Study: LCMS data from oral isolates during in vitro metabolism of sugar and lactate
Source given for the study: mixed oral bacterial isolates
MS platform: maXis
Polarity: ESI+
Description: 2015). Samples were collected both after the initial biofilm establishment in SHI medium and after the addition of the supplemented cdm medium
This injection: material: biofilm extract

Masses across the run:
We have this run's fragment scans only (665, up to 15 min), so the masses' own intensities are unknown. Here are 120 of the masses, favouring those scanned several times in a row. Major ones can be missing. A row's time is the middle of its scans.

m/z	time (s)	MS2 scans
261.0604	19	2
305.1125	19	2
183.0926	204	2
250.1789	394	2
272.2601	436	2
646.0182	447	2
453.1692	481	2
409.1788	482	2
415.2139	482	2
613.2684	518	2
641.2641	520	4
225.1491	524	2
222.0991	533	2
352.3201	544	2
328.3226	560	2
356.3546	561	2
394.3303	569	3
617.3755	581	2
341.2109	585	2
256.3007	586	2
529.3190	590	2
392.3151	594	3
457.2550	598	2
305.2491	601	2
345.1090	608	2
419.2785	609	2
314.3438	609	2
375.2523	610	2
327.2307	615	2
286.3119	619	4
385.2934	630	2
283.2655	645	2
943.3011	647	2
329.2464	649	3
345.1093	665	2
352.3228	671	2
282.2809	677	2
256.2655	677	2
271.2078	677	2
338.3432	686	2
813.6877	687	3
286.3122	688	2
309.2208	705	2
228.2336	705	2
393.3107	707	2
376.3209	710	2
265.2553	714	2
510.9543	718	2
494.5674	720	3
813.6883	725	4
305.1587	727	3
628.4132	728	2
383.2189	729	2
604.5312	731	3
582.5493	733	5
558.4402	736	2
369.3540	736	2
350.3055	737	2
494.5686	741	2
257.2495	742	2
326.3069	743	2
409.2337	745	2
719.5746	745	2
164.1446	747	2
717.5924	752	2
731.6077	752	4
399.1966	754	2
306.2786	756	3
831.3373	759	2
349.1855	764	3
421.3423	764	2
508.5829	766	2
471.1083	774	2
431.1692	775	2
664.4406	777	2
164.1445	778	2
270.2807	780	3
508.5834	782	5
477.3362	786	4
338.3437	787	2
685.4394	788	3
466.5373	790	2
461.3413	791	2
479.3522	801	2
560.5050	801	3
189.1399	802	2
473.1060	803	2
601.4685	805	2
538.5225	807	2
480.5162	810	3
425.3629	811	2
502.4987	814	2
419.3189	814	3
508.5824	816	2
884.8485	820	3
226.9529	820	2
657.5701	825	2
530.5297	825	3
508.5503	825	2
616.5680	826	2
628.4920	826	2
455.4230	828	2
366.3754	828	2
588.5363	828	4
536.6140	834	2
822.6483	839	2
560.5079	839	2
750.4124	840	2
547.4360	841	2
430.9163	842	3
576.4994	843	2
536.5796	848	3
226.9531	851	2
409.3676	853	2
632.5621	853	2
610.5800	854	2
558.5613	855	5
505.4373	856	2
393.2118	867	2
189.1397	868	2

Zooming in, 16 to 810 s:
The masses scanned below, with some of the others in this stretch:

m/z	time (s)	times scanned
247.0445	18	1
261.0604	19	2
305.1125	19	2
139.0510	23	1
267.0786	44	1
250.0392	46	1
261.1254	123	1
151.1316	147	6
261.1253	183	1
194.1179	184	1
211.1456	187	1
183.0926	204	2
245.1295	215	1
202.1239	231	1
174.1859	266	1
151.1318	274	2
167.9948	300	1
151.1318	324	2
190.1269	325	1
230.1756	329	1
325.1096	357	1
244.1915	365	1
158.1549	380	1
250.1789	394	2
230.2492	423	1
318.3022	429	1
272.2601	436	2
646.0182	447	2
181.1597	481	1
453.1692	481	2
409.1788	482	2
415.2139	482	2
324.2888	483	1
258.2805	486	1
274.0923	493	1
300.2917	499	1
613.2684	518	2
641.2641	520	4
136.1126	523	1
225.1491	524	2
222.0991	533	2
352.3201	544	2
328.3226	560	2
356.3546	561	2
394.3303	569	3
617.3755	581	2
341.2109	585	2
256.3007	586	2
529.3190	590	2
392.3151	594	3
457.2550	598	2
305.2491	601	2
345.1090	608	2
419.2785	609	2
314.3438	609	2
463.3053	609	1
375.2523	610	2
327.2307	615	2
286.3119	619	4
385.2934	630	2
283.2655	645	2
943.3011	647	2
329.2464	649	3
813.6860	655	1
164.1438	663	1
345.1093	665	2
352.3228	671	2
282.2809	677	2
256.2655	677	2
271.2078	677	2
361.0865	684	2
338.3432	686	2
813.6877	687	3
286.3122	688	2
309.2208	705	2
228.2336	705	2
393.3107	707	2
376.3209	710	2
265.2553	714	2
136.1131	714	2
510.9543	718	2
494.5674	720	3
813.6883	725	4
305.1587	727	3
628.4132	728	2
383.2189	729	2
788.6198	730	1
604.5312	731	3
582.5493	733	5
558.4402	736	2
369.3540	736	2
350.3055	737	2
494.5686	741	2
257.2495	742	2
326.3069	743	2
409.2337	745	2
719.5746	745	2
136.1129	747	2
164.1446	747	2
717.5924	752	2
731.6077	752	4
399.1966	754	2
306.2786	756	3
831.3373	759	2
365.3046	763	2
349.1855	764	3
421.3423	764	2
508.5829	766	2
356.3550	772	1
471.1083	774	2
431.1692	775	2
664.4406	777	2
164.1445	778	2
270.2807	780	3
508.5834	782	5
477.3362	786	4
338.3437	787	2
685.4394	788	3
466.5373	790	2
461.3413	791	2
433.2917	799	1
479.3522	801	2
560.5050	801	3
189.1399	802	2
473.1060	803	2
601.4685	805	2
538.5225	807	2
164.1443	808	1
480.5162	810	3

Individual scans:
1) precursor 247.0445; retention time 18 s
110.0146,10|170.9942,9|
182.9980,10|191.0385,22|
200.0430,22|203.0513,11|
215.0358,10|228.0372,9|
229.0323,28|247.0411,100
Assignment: Neutral losses: H2O to 229.0323, CO2 to 203.0513. Formula: undetermined. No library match.

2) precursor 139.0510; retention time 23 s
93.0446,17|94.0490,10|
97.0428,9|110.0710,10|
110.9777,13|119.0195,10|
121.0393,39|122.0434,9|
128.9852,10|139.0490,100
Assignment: Neutral losses: H2O to 121.0393, CH2O2 to 93.0446. Likely formula C6H6N2O2 ([M+H]+, ion C6H7N2O2+).

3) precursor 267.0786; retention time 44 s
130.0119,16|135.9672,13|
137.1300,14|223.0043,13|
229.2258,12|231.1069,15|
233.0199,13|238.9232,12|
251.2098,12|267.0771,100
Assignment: Best ion formula, uncertain: C10H16N2NaO3S+. A better scan would help confirm this.

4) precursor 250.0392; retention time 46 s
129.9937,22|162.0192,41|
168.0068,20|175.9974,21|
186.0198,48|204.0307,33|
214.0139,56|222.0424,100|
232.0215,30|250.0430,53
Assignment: Neutral losses: CO to 222.0424, CH2O2 to 204.0307, CH2O2 + H2O to 186.0198. Ranked ion formulas (unconfirmed): C8H12NO6S+ 0.36. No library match.

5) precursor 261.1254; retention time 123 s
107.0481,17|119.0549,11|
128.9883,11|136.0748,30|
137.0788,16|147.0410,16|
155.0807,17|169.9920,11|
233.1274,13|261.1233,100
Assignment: Neutral losses: CO to 233.1274. Tentatively cyclo(tyrosyl-prolyl), O=C1NC(Cc2ccc(O)cc2)C(=O)N2CCCC12 or a related isomer (C14H16N2O3, [M+H]+).

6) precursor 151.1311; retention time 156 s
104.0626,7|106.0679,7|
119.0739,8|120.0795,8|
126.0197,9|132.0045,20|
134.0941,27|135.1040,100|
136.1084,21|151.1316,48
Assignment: Formula: undetermined. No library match.

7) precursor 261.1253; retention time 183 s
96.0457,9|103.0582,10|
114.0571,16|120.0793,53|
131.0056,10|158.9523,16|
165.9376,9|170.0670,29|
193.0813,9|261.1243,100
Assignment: Likely formula C14H16N2O3 ([M+H]+, ion C14H17N2O3+).

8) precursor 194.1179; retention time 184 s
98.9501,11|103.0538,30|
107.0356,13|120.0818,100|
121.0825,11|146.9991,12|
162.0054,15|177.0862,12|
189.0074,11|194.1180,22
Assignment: Likely formula C11H15NO2 ([M+H]+, ion C11H16NO2+). (p = 0.91).
Possible structures for C11H15NO2 [M+H]+ (probability): 30% Ethyl L-phenylalanate, CCOC(=O)C(N)Cc1ccccc1; 6% N-(1-methoxy-2-phenylethyl)acetamide, COC(Cc1ccccc1)NC(C)=O; 3% COCCc1ccc(NC(C)=O)cc1 (in silico); 61% not listed

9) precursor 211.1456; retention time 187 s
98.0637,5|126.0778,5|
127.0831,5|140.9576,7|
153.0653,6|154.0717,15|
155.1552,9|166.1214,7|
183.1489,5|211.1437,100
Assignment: Neutral losses: CO to 183.1489, CH3NO to 166.1214. Tentatively Cyclo(proline-leucine), CC(C)CC1NC(=O)C2CCCN2C1=O or a related isomer (C11H18N2O2, [M+H]+).

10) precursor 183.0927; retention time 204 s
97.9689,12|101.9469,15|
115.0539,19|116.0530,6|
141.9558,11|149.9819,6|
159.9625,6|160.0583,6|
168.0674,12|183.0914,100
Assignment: Best ion formula, uncertain: C12H11N2+.

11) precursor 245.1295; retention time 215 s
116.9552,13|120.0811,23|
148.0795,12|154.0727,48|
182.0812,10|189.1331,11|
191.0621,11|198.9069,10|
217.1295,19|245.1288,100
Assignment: Tentatively cyclo(L-Phe-D-Pro), O=C1NC(Cc2ccccc2)C(=O)N2CCCC12 or a related isomer (C14H16N2O2, [M+H]+).

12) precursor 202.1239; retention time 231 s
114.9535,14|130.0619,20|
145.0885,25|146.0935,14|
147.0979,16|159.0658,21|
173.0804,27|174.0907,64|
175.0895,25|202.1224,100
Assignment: Neutral losses: C2H4 to 174.0907. Likely formula C13H15NO ([M+H]+, ion C13H16NO+).

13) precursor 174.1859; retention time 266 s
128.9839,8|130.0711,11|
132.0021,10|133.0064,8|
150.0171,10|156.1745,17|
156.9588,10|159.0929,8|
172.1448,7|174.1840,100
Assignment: Neutral losses: H2O to 156.1745. Best ion formula, uncertain: C10H24NO+.

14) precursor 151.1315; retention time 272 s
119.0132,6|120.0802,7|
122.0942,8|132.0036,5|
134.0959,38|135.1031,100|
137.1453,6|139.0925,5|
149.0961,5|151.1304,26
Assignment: Best ion formula, uncertain: C10H16N+. What was isolated is the M+1 isotope of that ion. (p = 0.65)

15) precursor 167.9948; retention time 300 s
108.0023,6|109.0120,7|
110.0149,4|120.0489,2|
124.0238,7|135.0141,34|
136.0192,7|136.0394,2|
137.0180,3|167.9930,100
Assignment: [M+H]+ of C7H5NS2, probably 2-Mercaptobenzothiazole, Sc1nc2ccccc2s1. A better scan would help confirm this. (p = 0.81).
Possible structures for C7H5NS2 [M+H]+ (probability): 81% 2-Mercaptobenzothiazole, Sc1nc2ccccc2s1; 19% not listed

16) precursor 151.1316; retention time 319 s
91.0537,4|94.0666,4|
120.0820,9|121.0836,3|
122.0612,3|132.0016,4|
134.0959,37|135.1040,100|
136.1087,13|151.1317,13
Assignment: Best ion formula, uncertain: C10H16N+. What was isolated is the M+1 isotope of that ion. (p = 0.86)

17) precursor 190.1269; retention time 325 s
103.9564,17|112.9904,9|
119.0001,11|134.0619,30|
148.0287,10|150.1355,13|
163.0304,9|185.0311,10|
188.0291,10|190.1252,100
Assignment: Neutral losses: C4H8 to 134.0619. Best ion formula, uncertain: C9H20NOS+. A better scan would help confirm this.

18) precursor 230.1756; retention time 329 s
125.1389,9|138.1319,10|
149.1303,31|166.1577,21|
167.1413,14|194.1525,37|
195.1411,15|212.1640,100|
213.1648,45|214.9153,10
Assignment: Neutral losses: H2O to 212.1640, 2 H2O to 194.1525, CH2O2 + H2O to 166.1577. Likely formula C12H23NO3 ([M+H]+, ion C12H24NO3+). (p = 0.80)

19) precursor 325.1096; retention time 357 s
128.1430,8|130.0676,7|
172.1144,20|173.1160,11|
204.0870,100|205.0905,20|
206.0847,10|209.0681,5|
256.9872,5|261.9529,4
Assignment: Likely formula C12H24N2O2S3 ([M+H]+, ion C12H25N2O2S3+). (p = 0.85).
Possible structures for C12H24N2O2S3 [M+H]+ (probability): 21% CCCCN(CCCC)C(=S)SSCC(N)C(=O)O (in silico); 79% not listed

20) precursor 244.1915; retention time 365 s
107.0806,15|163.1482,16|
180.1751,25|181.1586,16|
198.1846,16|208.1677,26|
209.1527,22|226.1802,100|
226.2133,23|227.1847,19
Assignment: Neutral losses: H2O to 226.1802, H2O + NH3 to 209.1527, 2 H2O to 208.1677, CH2O2 + H2O to 180.1751. Tentatively N-Undecanoylglycine, CCCCCCCCCCC(=O)NCC(=O)O or a related isomer (C13H25NO3, [M+H]+). (p = 0.57).
Possible structures for C13H25NO3 [M+H]+ (probability): 43% N-Undecanoylglycine, CCCCCCCCCCC(=O)NCC(=O)O; 57% not listed

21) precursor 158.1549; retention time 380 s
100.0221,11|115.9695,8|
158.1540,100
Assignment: Best ion formula, uncertain: C9H20NO+. A better scan would help confirm this.

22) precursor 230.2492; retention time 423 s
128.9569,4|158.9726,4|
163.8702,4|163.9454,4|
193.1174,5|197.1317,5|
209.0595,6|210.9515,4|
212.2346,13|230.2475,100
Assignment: Best ion formula, uncertain: C14H32NO+.

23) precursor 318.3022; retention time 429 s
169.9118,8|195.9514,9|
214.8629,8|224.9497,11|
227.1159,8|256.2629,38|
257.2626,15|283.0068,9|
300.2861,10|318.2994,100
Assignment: Best ion formula, uncertain: C18H40NO3+.

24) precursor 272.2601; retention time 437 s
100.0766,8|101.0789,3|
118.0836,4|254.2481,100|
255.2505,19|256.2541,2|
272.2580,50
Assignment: Neutral losses: H2O to 254.2481. Likely formula C16H33NO2 ([M+H]+, ion C16H34NO2+). A better scan would help confirm this. (p = 0.92)

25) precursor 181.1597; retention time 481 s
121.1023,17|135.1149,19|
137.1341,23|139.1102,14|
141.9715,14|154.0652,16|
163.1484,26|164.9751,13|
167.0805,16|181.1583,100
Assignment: Neutral losses: H2O to 163.1484. Best ion formula, uncertain: C12H21O+.

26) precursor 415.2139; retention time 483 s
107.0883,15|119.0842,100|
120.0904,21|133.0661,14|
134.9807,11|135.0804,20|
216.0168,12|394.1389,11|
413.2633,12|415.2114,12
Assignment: Best ion formula, uncertain: C24H31O6+. (p = 0.82)

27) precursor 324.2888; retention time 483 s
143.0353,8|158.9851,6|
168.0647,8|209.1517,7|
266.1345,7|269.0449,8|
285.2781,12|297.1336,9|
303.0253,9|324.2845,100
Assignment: Best ion formula, uncertain: C18H39NNaO2+. Another ion of the same compound would help confirm this.

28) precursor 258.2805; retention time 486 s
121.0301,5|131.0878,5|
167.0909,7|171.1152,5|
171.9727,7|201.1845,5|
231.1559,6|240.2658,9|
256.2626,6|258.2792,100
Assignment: Best ion formula, uncertain: C16H36NO+.

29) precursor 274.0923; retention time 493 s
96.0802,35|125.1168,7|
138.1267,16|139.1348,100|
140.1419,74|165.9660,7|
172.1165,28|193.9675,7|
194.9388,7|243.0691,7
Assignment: Ranked ion formulas (unconfirmed): C12H20NO2S2+ 0.21. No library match.

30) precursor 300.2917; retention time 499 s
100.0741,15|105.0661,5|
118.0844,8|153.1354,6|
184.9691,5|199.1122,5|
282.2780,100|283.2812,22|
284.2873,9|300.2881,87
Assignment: Likely formula C18H37NO2 ([M+H]+, ion C18H38NO2+). (p = 0.96)

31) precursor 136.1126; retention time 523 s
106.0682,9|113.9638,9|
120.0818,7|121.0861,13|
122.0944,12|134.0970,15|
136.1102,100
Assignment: Ion formula C9H14N+; adduct and structure open.

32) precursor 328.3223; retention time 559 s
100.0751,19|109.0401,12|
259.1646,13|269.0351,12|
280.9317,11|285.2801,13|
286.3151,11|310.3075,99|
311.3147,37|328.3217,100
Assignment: Ion formula C20H42NO2+; adduct and structure open. (p = 0.95).
Possible structures for C20H41NO2 [M+H]+ (probability): 7% N,N-Dimethylsphingosine, CCCCCCCCCCCCCC=CC(O)C(CO)N(C)C; 93% not listed

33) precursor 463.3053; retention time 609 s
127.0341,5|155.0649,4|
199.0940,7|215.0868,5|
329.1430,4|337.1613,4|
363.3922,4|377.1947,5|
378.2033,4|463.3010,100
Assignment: [M+H]+ of C27H42O6, probably C=CC(=C)CCC1(C)C(C)CC(OC)C23C(=CC(OC(=O)C(C)CC)CC12)C(OC)OC3O.

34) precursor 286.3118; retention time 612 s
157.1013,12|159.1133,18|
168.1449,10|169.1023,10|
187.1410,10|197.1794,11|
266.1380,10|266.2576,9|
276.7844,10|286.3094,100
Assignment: Best ion formula, uncertain: C18H40NO+. A better scan would help confirm this.

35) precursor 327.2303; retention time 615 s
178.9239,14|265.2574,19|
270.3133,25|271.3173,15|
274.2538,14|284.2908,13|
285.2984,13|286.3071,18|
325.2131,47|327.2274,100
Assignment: Best ion formula, uncertain: C20H32NaO2+. Another ion of the same compound would help confirm this. Much of the strong signal is not assigned to this ion.

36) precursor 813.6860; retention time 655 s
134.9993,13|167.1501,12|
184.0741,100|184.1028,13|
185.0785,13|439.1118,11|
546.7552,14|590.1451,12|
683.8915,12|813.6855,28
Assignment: Fragments are those of a sphingomyelin. Mass fits SM 42:2;O2, C47H93N2O6P, as [M+H]+.

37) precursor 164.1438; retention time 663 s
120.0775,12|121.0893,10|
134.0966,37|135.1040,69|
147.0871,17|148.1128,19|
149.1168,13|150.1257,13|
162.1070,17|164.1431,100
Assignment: Likely formula C11H17N ([M+H]+, ion C11H18N+). (p = 0.95)

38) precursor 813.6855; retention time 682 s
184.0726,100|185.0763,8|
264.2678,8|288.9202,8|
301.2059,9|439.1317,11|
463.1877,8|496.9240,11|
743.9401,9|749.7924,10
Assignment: Level 3: SM 42:2;O2 | C47H93N2O6P | [M+H]+. Sum composition; the individual chains are not resolved.

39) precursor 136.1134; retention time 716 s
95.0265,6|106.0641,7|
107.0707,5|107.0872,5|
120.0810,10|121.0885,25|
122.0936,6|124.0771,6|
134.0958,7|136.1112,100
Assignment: Ion formula C9H14N+; adduct and structure open. (p = 0.92)

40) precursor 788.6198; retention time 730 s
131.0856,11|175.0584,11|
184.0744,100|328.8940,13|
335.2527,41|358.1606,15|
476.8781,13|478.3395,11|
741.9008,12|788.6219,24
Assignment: phosphatidylcholine; PC 36:1; C44H86NO8P; [M+H]+.

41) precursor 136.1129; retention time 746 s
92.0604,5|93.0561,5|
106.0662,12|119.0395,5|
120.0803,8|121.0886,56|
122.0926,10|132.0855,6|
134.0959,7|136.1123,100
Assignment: Ion formula C9H14N+; adduct and structure open. (p = 1.00) Likely class: Pyridines and derivatives.

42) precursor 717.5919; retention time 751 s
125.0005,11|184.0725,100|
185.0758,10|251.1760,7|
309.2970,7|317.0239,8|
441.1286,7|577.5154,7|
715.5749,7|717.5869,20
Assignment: [M+H]+ of SM 35:1;O2, C40H81N2O6P (rule-based lipid annotation).

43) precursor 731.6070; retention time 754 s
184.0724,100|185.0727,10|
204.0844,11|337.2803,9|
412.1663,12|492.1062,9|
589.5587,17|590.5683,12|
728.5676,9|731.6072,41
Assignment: SM 36:1;O2, C41H83N2O6P, [M+H]+; sphingomyelin by its class-specific fragments.

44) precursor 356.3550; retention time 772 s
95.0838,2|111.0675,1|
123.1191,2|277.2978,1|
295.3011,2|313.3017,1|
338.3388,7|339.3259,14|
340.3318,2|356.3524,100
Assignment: Likely formula C22H45NO2 ([M+H]+, ion C22H46NO2+). (p = 0.98).
Possible structures for C22H45NO2 [M+H]+ (probability): 42% Arachidoyl Ethanolamide, CCCCCCCCCCCCCCCCCCCC(=O)NCCO; 58% not listed

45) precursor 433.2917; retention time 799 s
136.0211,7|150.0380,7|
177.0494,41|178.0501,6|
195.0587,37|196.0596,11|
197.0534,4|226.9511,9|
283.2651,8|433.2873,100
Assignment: Likely formula C25H40N2O2S ([M+H]+, ion C25H41N2O2S+). (p = 0.96). Likely class: Benzothiazoles.
Possible structures for C25H40N2O2S [M+H]+ (probability): 12% CCCCCCCCCCCCCCCC(=O)OCCNc1nc2ccccc2s1 (in silico); 88% not listed

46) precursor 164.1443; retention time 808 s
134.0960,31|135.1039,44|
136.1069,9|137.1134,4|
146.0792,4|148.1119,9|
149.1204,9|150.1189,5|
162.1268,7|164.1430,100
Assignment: Likely formula C11H17N ([M+H]+, ion C11H18N+). (p = 0.97) Likely class: Pyridines and derivatives.

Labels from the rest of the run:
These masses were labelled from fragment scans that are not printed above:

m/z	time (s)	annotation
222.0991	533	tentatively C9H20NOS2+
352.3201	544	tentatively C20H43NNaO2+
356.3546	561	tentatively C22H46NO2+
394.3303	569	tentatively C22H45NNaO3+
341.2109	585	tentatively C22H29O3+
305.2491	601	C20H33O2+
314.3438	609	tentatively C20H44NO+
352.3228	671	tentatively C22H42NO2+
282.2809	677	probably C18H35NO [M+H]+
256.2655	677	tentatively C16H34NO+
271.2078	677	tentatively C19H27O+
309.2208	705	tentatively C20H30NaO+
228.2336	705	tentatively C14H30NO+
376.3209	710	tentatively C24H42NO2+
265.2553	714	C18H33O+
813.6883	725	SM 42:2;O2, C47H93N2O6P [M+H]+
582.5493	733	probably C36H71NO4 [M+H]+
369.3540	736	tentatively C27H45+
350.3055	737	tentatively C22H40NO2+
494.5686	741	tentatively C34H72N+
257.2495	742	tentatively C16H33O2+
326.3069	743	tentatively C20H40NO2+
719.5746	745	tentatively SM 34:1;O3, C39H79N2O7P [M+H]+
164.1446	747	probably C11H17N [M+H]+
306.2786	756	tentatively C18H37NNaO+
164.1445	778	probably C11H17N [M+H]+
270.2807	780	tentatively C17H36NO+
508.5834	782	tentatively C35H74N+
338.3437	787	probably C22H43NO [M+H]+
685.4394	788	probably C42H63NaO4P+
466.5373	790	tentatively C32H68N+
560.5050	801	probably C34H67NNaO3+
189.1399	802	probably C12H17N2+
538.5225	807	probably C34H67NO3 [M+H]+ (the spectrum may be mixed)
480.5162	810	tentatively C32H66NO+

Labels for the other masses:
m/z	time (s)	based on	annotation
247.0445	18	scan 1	unknown
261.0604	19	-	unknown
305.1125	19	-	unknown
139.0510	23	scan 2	probably C6H6N2O2 [M+H]+
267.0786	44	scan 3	tentatively C10H16N2NaO3S+
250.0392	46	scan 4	unknown
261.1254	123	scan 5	tentatively cyclo(tyrosyl-prolyl) or an isomer, C14H16N2O3 [M+H]+
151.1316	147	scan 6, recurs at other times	unknown (perhaps background, or a peak's tail)
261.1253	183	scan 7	probably C14H16N2O3 [M+H]+
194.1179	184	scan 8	probably C11H15NO2 [M+H]+
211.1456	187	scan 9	tentatively Cyclo(proline-leucine) or an isomer, C11H18N2O2 [M+H]+
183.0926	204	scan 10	tentatively C12H11N2+
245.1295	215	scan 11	tentatively cyclo(L-Phe-D-Pro) or an isomer, C14H16N2O2 [M+H]+
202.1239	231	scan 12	probably C13H15NO [M+H]+
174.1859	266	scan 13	tentatively C10H24NO+
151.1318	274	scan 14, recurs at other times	perhaps an isotope peak of C10H16N+ (perhaps background, or a peak's tail)
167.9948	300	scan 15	likely 2-Mercaptobenzothiazole, C7H5NS2 [M+H]+, usually a lab contaminant
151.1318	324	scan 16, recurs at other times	perhaps an isotope peak of C10H16N+ (perhaps background, or a peak's tail)
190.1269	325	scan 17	tentatively C9H20NOS+
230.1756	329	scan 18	probably C12H23NO3 [M+H]+
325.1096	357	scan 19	probably C12H24N2O2S3 [M+H]+
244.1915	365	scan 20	tentatively N-Undecanoylglycine or an isomer, C13H25NO3 [M+H]+
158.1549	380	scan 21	tentatively C9H20NO+
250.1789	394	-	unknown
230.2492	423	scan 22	tentatively C14H32NO+
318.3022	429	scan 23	tentatively C18H40NO3+
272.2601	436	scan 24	probably C16H33NO2 [M+H]+
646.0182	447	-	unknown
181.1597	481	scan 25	tentatively C12H21O+
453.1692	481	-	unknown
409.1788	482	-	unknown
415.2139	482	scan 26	tentatively C24H31O6+
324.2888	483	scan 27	tentatively C18H39NNaO2+
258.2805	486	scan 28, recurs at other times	tentatively C16H36NO+ (perhaps background, or a peak's tail)
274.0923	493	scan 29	unknown
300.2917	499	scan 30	probably C18H37NO2 [M+H]+
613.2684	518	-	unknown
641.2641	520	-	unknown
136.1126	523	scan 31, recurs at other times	probably C9H14N+ (perhaps background, or a peak's tail)
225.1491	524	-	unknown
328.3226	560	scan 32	C20H42NO2+
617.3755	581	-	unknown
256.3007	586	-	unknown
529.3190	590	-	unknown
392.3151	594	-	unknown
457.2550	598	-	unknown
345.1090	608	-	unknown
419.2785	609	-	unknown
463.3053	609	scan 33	likely C=CC(=C)CCC1(C)C(C)CC(OC)C23C(=CC(OC(=O)C(C)CC)CC12)C(OC)OC3O, C27H42O6 [M+H]+
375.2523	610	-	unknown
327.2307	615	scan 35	tentatively C20H32NaO2+ (the spectrum may be mixed)
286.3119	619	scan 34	tentatively C18H40NO+
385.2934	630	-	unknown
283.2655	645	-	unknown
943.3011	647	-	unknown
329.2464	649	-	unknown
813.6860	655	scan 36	SM 42:2;O2, C47H93N2O6P [M+H]+
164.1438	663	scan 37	probably C11H17N [M+H]+
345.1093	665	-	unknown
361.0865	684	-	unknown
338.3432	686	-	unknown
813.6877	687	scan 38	SM 42:2;O2, C47H93N2O6P [M+H]+
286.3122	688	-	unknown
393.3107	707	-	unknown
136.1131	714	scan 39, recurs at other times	C9H14N+ (perhaps background, or a peak's tail)
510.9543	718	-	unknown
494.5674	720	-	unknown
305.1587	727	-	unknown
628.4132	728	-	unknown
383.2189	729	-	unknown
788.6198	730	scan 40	PC 36:1, C44H86NO8P [M+H]+
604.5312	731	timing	probably [M+Na]+ of the molecule that gives 582.5493 (C36H71NO4)
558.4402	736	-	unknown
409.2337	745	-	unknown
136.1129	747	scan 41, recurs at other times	C9H14N+ (perhaps background, or a peak's tail)
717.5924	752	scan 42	SM 35:1;O2, C40H81N2O6P [M+H]+
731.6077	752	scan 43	SM 36:1;O2, C41H83N2O6P [M+H]+
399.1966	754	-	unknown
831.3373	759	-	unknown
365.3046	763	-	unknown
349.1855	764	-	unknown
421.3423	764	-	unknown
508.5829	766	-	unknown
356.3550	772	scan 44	probably C22H45NO2 [M+H]+
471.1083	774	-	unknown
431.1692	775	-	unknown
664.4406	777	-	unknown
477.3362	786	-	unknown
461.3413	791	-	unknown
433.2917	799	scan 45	probably C25H40N2O2S [M+H]+
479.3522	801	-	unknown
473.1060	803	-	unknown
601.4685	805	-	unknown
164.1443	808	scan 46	probably C11H17N [M+H]+

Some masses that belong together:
- At 733 s, 2 masses probably come from one molecule, C36H71NO4: 582.5493 [M+H]+ and 604.5312 [M+Na]+.